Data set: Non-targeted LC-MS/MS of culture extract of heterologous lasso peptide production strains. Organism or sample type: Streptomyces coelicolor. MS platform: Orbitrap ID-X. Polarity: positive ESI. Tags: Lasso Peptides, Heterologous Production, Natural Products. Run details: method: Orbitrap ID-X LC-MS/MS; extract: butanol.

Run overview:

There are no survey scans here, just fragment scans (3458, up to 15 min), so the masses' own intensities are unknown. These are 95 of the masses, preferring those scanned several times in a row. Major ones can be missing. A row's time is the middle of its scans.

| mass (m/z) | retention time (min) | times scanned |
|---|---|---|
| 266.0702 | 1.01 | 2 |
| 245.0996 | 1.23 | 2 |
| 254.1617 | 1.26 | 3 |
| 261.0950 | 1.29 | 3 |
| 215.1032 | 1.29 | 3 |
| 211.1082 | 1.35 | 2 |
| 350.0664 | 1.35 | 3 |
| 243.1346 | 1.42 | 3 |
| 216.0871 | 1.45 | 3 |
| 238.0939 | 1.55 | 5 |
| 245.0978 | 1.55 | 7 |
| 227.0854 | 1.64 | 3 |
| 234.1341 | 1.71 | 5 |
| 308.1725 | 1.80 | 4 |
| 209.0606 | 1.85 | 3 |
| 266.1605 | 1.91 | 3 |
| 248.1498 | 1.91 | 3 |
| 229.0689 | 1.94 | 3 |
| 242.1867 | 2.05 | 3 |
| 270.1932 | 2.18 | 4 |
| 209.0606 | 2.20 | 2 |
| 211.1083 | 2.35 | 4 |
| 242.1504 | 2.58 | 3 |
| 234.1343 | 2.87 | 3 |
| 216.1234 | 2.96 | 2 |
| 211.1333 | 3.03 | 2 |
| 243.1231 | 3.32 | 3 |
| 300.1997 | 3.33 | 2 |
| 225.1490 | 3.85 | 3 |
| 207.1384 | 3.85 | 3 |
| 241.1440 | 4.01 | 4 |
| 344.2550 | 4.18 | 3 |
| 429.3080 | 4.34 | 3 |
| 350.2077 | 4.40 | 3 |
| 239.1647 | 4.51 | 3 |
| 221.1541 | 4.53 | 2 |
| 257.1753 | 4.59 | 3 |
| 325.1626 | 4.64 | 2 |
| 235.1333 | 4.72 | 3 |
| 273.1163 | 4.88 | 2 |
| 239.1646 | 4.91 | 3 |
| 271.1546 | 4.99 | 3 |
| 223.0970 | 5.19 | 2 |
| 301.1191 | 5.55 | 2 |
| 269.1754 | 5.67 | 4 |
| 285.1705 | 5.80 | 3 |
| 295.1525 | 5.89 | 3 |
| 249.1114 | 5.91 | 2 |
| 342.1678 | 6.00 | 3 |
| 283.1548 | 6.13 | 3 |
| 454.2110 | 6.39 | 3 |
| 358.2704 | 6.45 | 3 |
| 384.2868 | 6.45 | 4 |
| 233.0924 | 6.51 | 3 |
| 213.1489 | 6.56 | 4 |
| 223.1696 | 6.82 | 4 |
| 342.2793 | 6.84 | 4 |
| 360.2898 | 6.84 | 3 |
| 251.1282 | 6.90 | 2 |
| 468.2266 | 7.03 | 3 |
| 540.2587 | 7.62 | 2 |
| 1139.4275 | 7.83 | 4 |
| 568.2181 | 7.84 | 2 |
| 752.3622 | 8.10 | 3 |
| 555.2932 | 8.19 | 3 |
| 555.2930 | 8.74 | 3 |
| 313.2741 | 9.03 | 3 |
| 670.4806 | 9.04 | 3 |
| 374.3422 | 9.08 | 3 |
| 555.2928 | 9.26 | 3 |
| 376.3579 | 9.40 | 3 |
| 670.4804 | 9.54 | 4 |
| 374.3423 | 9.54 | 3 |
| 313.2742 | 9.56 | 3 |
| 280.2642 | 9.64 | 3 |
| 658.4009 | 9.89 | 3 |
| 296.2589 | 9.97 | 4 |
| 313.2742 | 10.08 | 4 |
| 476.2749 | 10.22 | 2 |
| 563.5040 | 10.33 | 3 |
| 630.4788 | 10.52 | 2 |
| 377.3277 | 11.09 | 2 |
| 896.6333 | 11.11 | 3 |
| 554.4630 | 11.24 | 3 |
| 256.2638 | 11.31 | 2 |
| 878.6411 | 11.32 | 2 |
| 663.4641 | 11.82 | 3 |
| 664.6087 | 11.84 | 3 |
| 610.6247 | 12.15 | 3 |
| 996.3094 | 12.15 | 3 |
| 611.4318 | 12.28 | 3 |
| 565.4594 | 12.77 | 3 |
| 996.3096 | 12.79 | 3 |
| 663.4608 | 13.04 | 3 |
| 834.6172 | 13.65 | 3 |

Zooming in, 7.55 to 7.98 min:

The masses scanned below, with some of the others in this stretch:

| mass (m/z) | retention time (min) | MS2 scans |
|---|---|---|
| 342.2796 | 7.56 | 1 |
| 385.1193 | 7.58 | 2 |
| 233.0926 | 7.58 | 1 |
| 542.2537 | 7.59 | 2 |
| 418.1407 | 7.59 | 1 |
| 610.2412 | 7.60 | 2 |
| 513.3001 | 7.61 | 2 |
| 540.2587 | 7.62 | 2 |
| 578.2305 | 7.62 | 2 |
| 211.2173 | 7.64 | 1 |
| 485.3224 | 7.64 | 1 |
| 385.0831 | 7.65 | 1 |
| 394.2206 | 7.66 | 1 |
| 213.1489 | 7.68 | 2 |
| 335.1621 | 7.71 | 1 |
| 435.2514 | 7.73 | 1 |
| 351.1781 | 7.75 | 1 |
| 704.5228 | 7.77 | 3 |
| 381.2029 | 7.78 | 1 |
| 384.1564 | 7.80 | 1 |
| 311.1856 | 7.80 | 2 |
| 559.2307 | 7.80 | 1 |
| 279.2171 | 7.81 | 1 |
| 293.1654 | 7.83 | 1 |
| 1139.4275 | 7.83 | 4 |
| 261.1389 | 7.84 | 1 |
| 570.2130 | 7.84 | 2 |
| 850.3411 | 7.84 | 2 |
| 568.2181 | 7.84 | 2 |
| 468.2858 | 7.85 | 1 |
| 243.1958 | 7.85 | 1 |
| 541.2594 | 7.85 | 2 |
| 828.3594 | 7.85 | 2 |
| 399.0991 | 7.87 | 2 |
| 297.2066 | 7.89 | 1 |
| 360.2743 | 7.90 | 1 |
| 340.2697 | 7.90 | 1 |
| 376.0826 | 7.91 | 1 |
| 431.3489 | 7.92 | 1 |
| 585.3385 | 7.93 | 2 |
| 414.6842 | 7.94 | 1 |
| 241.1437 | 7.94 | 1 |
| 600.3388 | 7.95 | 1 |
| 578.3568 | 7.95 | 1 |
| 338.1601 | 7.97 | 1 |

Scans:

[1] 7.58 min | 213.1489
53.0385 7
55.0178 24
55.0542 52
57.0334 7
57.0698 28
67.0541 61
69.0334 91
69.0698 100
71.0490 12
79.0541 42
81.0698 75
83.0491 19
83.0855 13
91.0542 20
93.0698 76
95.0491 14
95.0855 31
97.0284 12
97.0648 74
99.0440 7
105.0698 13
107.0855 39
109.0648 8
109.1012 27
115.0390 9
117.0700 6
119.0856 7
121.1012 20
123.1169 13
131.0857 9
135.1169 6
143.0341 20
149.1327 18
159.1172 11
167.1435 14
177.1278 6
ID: Composition C12H21O3+; not identified further.
Peaks: 53.0385 C4H5+ (loss of C8H16O3) | 55.0178 C3H3O+ (loss of C9H18O2) | 55.0542 C4H7+ (loss of C8H14O3) | 57.0334 C3H5O+ (loss of C9H16O2) | 57.0698 C4H9+ (loss of C8H12O3) | 67.0541 C5H7+ (loss of C7H14O3) | 69.0334 C4H5O+ (loss of C8H16O2) | 69.0698 C5H9+ (loss of C7H12O3) | 71.0490 C4H7O+ (loss of C8H14O2) | 79.0541 C6H7+ (loss of C6H14O3) | 81.0698 C6H9+ (loss of C6H12O3) | 83.0491 C5H7O+ (loss of C7H14O2) | 83.0855 C6H11+ (loss of C6H10O3) | 91.0542 C7H7+ | 93.0698 C7H9+ (loss of C5H12O3) | 95.0491 C6H7O+ (loss of C6H14O2) | 95.0855 C7H11+ (loss of C5H10O3) | 97.0284 C5H5O2+ (loss of C7H16O) | 97.0648 C6H9O+ (loss of C6H12O2) | 99.0440 C5H7O2+ (loss of C7H14O) | 105.0698 C8H9+ | 107.0855 C8H11+ (loss of C4H10O3) | 109.0648 C7H9O+ (loss of C5H12O2) | 109.1012 C8H13+ (loss of C4H8O3) | 115.0390 C5H7O3+ (loss of C7H14) | 117.0700 C9H9+ | 119.0856 C9H11+ | 121.1012 C9H13+ (loss of C3H8O3) | 123.1169 C9H15+ (loss of C3H6O3) | 131.0857 C10H11+ | 135.1169 C10H15+ (loss of C2H6O3) | 149.1327 C11H17+ (loss of CH2O2 + H2O) | 159.1172 C12H15+ (loss of 3 H2O) | 167.1435 C11H19O+ (loss of CH2O2) | 177.1278 C12H17O+ (loss of 2 H2O)

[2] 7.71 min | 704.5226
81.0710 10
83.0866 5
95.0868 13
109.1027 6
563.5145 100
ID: Composition C38H75NO8P+; not identified further. Likely class: Glycerophospholipids.
Peaks: 563.5145 C33H72O4P+ (loss of C5H3NO4)

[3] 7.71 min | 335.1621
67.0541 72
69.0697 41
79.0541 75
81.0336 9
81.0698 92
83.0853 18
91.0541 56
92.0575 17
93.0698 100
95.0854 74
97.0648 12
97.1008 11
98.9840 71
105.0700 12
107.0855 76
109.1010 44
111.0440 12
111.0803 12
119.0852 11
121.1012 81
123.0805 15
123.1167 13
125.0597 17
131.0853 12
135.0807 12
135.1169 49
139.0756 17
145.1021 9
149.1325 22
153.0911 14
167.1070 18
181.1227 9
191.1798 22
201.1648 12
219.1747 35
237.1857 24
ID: Ranked ion formulas (unconfirmed): C15H28O6P+ 0.40. Losses from the precursor: H3PO4 to 237.1857. Low-mass fragments fit 167.1070 C10H15O2+, 149.1325 C11H17+, 139.0756 C8H11O2+, 135.1169 C10H15+, 135.0807 C9H11O+, 131.0853 C10H11+, 125.0597 C7H9O2+, 123.1167 C9H15+, 123.0805 C8H11O+, 121.1012 C9H13+, 119.0852 C9H11+, 111.0803 C7H11O+, 111.0440 C6H7O2+, 109.1010 C8H13+, 107.0855 C8H11+, 105.0700 C8H9+, 97.1008 C7H13+, 97.0648 C6H9O+, 95.0854 C7H11+, 93.0698 C7H9+, 91.0541 C7H7+, 83.0853 C6H11+, 81.0698 C6H9+, 81.0336 C5H5O+, 79.0541 C6H7+, 69.0697 C5H9+, 67.0541 C5H7+.

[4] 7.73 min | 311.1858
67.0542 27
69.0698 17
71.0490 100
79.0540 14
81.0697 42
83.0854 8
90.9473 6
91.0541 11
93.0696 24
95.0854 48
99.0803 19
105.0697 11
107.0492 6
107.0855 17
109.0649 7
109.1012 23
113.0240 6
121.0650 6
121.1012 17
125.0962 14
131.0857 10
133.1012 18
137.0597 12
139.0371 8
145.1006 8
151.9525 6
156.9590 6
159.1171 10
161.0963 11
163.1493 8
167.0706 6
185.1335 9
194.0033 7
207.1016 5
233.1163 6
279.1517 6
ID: Tentative composition C17H27O5+.
Ranked candidates for C17H26O5 [M+H]+: Penisporolide B, CCCC(=O)CCC1CCC2(CC3OC(=O)C(C)(C)C3O2)O1 (14%) | something else (86%)
Peaks: 67.0542 C5H7+ | 69.0698 C5H9+ | 71.0490 C4H7O+ | 79.0540 C6H7+ | 81.0697 C6H9+ | 83.0854 C6H11+ | 91.0541 C7H7+ | 93.0696 C7H9+ | 95.0854 C7H11+ | 99.0803 C6H11O+ | 105.0697 C8H9+ | 107.0492 C7H7O+ | 107.0855 C8H11+ | 109.0649 C7H9O+ | 109.1012 C8H13+ | 113.0240 C5H5O3+ (loss of C12H22O2) | 121.0650 C8H9O+ (loss of C9H18O4) | 121.1012 C9H13+ (loss of C8H14O5) | 125.0962 C8H13O+ (loss of C9H14O4) | 131.0857 C10H11+ (loss of C7H16O5) | 133.1012 C10H13+ (loss of C7H14O5) | 137.0597 C8H9O2+ (loss of C9H18O3) | 145.1006 C11H13+ (loss of C6H14O5) | 159.1171 C12H15+ (loss of C5H12O5) | 161.0963 C11H13O+ (loss of C6H14O4) | 167.0706 C9H11O3+ (loss of C8H16O2) | 207.1016 C12H15O3+ (loss of C5H12O2) | 233.1163 C14H17O3+

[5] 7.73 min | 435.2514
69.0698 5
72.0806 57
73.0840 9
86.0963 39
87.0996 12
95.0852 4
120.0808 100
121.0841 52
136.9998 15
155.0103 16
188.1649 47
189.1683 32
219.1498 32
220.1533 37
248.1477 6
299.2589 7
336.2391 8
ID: Low-mass fragments fit 120.0808 C8H10N+, 86.0963 C5H12N+, 72.0806 C4H10N+.

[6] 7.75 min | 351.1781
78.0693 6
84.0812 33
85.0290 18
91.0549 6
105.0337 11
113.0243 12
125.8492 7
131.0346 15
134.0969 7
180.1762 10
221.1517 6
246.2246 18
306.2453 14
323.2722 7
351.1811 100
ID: Low-mass fragments fit 134.0969 C9H12N+, 85.0290 C4H5O2+, 84.0812 C5H10N+.

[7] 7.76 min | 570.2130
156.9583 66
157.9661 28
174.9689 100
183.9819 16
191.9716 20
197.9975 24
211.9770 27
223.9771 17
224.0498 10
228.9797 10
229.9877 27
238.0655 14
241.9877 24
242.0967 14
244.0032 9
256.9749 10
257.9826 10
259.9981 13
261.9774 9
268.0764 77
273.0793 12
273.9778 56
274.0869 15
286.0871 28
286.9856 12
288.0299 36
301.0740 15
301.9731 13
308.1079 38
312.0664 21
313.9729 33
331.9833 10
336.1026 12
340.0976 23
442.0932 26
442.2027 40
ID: Ranked ion formulas (unconfirmed): C25H36N3O10S+ 0.13.

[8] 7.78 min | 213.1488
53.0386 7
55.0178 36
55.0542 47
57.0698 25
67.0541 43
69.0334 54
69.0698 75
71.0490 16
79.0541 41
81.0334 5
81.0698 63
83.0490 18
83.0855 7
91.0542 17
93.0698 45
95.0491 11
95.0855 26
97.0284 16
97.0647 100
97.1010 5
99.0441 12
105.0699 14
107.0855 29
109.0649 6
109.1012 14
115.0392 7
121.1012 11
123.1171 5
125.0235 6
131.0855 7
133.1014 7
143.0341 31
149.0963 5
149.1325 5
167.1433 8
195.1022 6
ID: Composition C12H21O3+; not identified further.
Peaks: 53.0386 C4H5+ (loss of C8H16O3) | 55.0178 C3H3O+ (loss of C9H18O2) | 55.0542 C4H7+ (loss of C8H14O3) | 57.0698 C4H9+ (loss of C8H12O3) | 67.0541 C5H7+ (loss of C7H14O3) | 69.0334 C4H5O+ (loss of C8H16O2) | 69.0698 C5H9+ (loss of C7H12O3) | 71.0490 C4H7O+ (loss of C8H14O2) | 79.0541 C6H7+ (loss of C6H14O3) | 81.0334 C5H5O+ (loss of C7H16O2) | 81.0698 C6H9+ (loss of C6H12O3) | 83.0490 C5H7O+ (loss of C7H14O2) | 83.0855 C6H11+ (loss of C6H10O3) | 91.0542 C7H7+ | 93.0698 C7H9+ (loss of C5H12O3) | 95.0491 C6H7O+ (loss of C6H14O2) | 95.0855 C7H11+ (loss of C5H10O3) | 97.0284 C5H5O2+ (loss of C7H16O) | 97.0647 C6H9O+ (loss of C6H12O2) | 97.1010 C7H13+ (loss of C5H8O3) | 99.0441 C5H7O2+ (loss of C7H14O) | 105.0699 C8H9+ | 107.0855 C8H11+ (loss of C4H10O3) | 109.0649 C7H9O+ (loss of C5H12O2) | 109.1012 C8H13+ (loss of C4H8O3) | 115.0392 C5H7O3+ (loss of C7H14) | 121.1012 C9H13+ (loss of C3H8O3) | 123.1171 C9H15+ (loss of C3H6O3) | 131.0855 C10H11+ | 133.1014 C10H13+ | 149.0963 C10H13O+ | 149.1325 C11H17+ (loss of CH2O2 + H2O) | 167.1433 C11H19O+ (loss of CH2O2)

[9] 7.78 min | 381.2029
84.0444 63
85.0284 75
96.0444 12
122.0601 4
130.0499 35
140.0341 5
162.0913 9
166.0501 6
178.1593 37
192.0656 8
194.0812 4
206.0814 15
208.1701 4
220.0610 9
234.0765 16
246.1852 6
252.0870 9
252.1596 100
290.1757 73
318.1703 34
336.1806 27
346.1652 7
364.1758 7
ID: Tentative composition C19H29N2O6+.
Peaks: 84.0444 C4H6NO+ | 85.0284 C4H5O2+ | 96.0444 C5H6NO+ | 122.0601 C7H8NO+ | 130.0499 C5H8NO3+ | 140.0341 C6H6NO3+ | 162.0913 C10H12NO+ | 166.0501 C8H8NO3+ | 178.1593 C12H20N+ | 192.0656 C10H10NO3+ (loss of C9H19NO3) | 194.0812 C10H12NO3+ (loss of C9H17NO3) | 206.0814 C11H12NO3+ (loss of C8H17NO3) | 208.1701 C13H22NO+ (loss of C6H7NO5) | 220.0610 C11H10NO4+ (loss of C8H19NO2) | 234.0765 C12H12NO4+ (loss of C7H17NO2) | 246.1852 C16H24NO+ (loss of C3H5NO5) | 252.0870 C12H14NO5+ (loss of C7H15NO) | 252.1596 C14H22NO3+ (loss of C5H7NO3) | 290.1757 C17H24NO3+ (loss of C2H5NO3) | 318.1703 C18H24NO4+ (loss of CH5NO2) | 336.1806 C18H26NO5+ (loss of CH3NO) | 346.1652 C19H24NO5+ (loss of H2O + NH3) | 364.1758 C19H26NO6+ (loss of NH3)

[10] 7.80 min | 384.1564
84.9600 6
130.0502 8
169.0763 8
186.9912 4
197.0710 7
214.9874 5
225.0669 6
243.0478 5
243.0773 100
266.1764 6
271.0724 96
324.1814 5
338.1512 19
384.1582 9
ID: Losses from the precursor: CH2O2 to 338.1512. Low-mass fragments fit 130.0502 C5H8NO3+.

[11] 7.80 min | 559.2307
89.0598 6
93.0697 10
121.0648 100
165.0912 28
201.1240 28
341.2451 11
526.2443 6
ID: C26H40O11P+; most likely C26H39O11P as [M+H]+. No structure assigned.
Ranked candidates for C26H39O11P [M+H]+: O=P(O)(OCCOCCOCCOCCOc1ccccc1)OCCOCCOCCOc1ccccc1 (in silico) (16%) | something else (84%)
Peaks: 89.0598 C4H9O2+ | 93.0697 C7H9+ | 121.0648 C8H9O+ | 165.0912 C10H13O2+

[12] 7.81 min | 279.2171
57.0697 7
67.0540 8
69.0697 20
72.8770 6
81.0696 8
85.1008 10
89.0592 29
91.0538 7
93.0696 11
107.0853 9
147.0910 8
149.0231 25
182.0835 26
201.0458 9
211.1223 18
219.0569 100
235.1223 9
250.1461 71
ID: Low-mass fragments fit 147.0910 C9H11N2+, 89.0592 C4H9O2+, 85.1008 C6H13+, 69.0697 C5H9+, 67.0540 C5H7+, 57.0697 C4H9+.

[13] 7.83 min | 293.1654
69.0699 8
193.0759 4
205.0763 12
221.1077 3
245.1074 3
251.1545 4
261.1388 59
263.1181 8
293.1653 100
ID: Composition C19H21N2O+; not identified further.
Peaks: 69.0699 C5H9+ | 193.0759 C13H9N2+ (loss of C6H12O) | 205.0763 C14H9N2+ (loss of C5H12O) | 221.1077 C15H13N2+ (loss of C4H8O) | 245.1074 C17H13N2+ | 251.1545 C17H19N2+ (loss of C2H2O) | 261.1388 C18H17N2+ (loss of CH4O) | 263.1181 C17H15N2O+ (loss of C2H6) | 293.1653 C19H21N2O+ precursor

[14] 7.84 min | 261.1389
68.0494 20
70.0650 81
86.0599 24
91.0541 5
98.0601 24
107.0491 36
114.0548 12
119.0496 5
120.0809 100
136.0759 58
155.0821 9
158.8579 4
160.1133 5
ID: Tentative composition C18H17N2+. The call may need more than this one scan.
Peaks: 68.0494 C4H6N+ (loss of C14H11N) | 70.0650 C4H8N+ (loss of C14H9N) | 91.0541 C7H7+ (loss of C11H10N2) | 120.0809 C8H10N+ (loss of C10H7N)

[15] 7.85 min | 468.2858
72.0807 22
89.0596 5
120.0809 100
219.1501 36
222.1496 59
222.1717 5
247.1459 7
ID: Low-mass fragments fit 120.0809 C8H10N+, 72.0807 C4H10N+.

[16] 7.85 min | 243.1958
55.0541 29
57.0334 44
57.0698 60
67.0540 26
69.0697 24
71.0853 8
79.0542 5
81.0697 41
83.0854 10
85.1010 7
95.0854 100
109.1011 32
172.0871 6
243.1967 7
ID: A weak lead: MG 11:0, C14H28O4, [M+H-H2O]+.
Peaks: 55.0541 C4H7+ (loss of C10H20O3) | 57.0334 C3H5O+ (loss of C11H22O2) | 57.0698 C4H9+ (loss of C10H18O3) | 67.0540 C5H7+ (loss of C9H20O3) | 69.0697 C5H9+ (loss of C9H18O3) | 71.0853 C5H11+ (loss of C9H16O3) | 79.0542 C6H7+ | 81.0697 C6H9+ (loss of C8H18O3) | 83.0854 C6H11+ (loss of C8H16O3) | 85.1010 C6H13+ (loss of C8H14O3) | 95.0854 C7H11+ (loss of C7H16O3) | 109.1011 C8H13+ (loss of C6H14O3) | 243.1967 C14H27O3+ precursor

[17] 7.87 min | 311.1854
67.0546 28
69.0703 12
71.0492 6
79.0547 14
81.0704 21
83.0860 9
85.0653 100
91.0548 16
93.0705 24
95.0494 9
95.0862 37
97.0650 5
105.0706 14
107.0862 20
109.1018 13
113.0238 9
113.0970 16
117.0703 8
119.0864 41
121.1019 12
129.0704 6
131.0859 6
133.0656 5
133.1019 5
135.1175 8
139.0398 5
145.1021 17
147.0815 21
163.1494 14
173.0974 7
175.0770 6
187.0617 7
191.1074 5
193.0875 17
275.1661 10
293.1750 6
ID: Composition C17H27O5+; not identified further.
Ranked candidates for C17H26O5 [M+H]+: CC1CCC2C(C)C(CC=O)OC3OC4(C)CCC1C32OO4 (18%) | something else (82%)
Peaks: 67.0546 C5H7+ | 69.0703 C5H9+ | 71.0492 C4H7O+ | 79.0547 C6H7+ | 81.0704 C6H9+ | 83.0860 C6H11+ | 85.0653 C5H9O+ | 91.0548 C7H7+ | 93.0705 C7H9+ | 95.0494 C6H7O+ | 95.0862 C7H11+ | 97.0650 C6H9O+ | 105.0706 C8H9+ | 107.0862 C8H11+ | 109.1018 C8H13+ | 113.0238 C5H5O3+ (loss of C12H22O2) | 113.0970 C7H13O+ (loss of C10H14O4) | 117.0703 C9H9+ (loss of C8H18O5) | 119.0864 C9H11+ (loss of C8H16O5) | 121.1019 C9H13+ (loss of C8H14O5) | 129.0704 C10H9+ | 131.0859 C10H11+ (loss of C7H16O5) | 133.0656 C9H9O+ (loss of C8H18O4) | 133.1019 C10H13+ (loss of C7H14O5) | 135.1175 C10H15+ (loss of C7H12O5) | 139.0398 C7H7O3+ (loss of C10H20O2) | 145.1021 C11H13+ (loss of C6H14O5) | 191.1074 C12H15O2+ (loss of C5H12O3) | 293.1750 C17H25O4+ (loss of H2O)

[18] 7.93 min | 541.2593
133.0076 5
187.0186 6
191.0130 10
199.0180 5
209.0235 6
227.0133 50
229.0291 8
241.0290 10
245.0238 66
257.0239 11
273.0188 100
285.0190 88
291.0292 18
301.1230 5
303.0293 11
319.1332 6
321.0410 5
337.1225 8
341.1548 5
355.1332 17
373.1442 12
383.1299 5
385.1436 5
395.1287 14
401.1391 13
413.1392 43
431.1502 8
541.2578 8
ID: Ranked ion formulas (unconfirmed): C34H37O6+ 0.64. If C34H37O6+: fragments: 431.1502 C26H23O6+, 413.1392 C26H21O5+, 401.1391 C25H21O5+, 395.1287 C26H19O4+, 385.1436 C25H21O4+, 373.1442 C24H21O4+, 355.1332 C24H19O3+, 341.1548 C24H21O2+, 337.1225 C24H17O2+, 319.1332 C21H19O3+, 301.1230 C21H17O2+.

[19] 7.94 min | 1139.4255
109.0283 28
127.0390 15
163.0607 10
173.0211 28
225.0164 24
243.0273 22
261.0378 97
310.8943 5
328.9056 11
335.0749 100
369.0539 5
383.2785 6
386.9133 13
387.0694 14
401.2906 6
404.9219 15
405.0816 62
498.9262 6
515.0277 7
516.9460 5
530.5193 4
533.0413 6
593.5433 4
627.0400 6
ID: Low-mass fragments fit 127.0390 C6H7O3+, 109.0283 C6H5O2+.

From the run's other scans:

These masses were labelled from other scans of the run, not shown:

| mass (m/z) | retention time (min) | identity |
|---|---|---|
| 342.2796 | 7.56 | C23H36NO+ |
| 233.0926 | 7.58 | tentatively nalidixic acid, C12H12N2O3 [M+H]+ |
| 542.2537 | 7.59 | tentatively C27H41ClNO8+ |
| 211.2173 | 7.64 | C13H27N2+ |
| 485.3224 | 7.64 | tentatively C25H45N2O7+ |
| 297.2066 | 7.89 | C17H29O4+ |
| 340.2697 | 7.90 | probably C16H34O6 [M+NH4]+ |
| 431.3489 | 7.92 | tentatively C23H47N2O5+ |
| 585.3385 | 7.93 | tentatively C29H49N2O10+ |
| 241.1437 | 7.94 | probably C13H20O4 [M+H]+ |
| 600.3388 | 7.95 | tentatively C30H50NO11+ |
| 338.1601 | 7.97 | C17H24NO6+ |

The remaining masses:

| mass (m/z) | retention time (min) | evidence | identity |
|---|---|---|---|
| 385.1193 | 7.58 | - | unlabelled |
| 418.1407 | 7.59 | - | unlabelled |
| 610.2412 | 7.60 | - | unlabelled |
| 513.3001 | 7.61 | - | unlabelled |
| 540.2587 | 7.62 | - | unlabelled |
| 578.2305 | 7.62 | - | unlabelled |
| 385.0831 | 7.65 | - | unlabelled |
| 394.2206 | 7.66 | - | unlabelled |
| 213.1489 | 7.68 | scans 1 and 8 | C12H21O3+ |
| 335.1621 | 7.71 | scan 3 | unlabelled |
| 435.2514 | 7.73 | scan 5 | unlabelled |
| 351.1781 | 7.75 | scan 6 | unlabelled |
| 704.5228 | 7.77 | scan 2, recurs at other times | C38H75NO8P+ (perhaps background, or a peak's tail) |
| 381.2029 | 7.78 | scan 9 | tentatively C19H29N2O6+ |
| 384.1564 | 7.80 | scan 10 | unlabelled |
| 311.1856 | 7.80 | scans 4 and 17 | tentatively C17H27O5+ |
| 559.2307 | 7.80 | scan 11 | probably C26H39O11P [M+H]+ |
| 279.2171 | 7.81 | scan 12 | unlabelled |
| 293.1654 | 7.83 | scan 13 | C19H21N2O+ |
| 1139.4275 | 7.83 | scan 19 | unlabelled |
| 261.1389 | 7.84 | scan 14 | tentatively C18H17N2+ |
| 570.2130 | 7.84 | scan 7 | unlabelled |
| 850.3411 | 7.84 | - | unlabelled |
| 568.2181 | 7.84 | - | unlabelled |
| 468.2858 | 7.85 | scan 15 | unlabelled |
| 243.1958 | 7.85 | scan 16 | tentatively MG 11:0, C14H28O4 [M+H-H2O]+ |
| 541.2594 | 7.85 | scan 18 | unlabelled |
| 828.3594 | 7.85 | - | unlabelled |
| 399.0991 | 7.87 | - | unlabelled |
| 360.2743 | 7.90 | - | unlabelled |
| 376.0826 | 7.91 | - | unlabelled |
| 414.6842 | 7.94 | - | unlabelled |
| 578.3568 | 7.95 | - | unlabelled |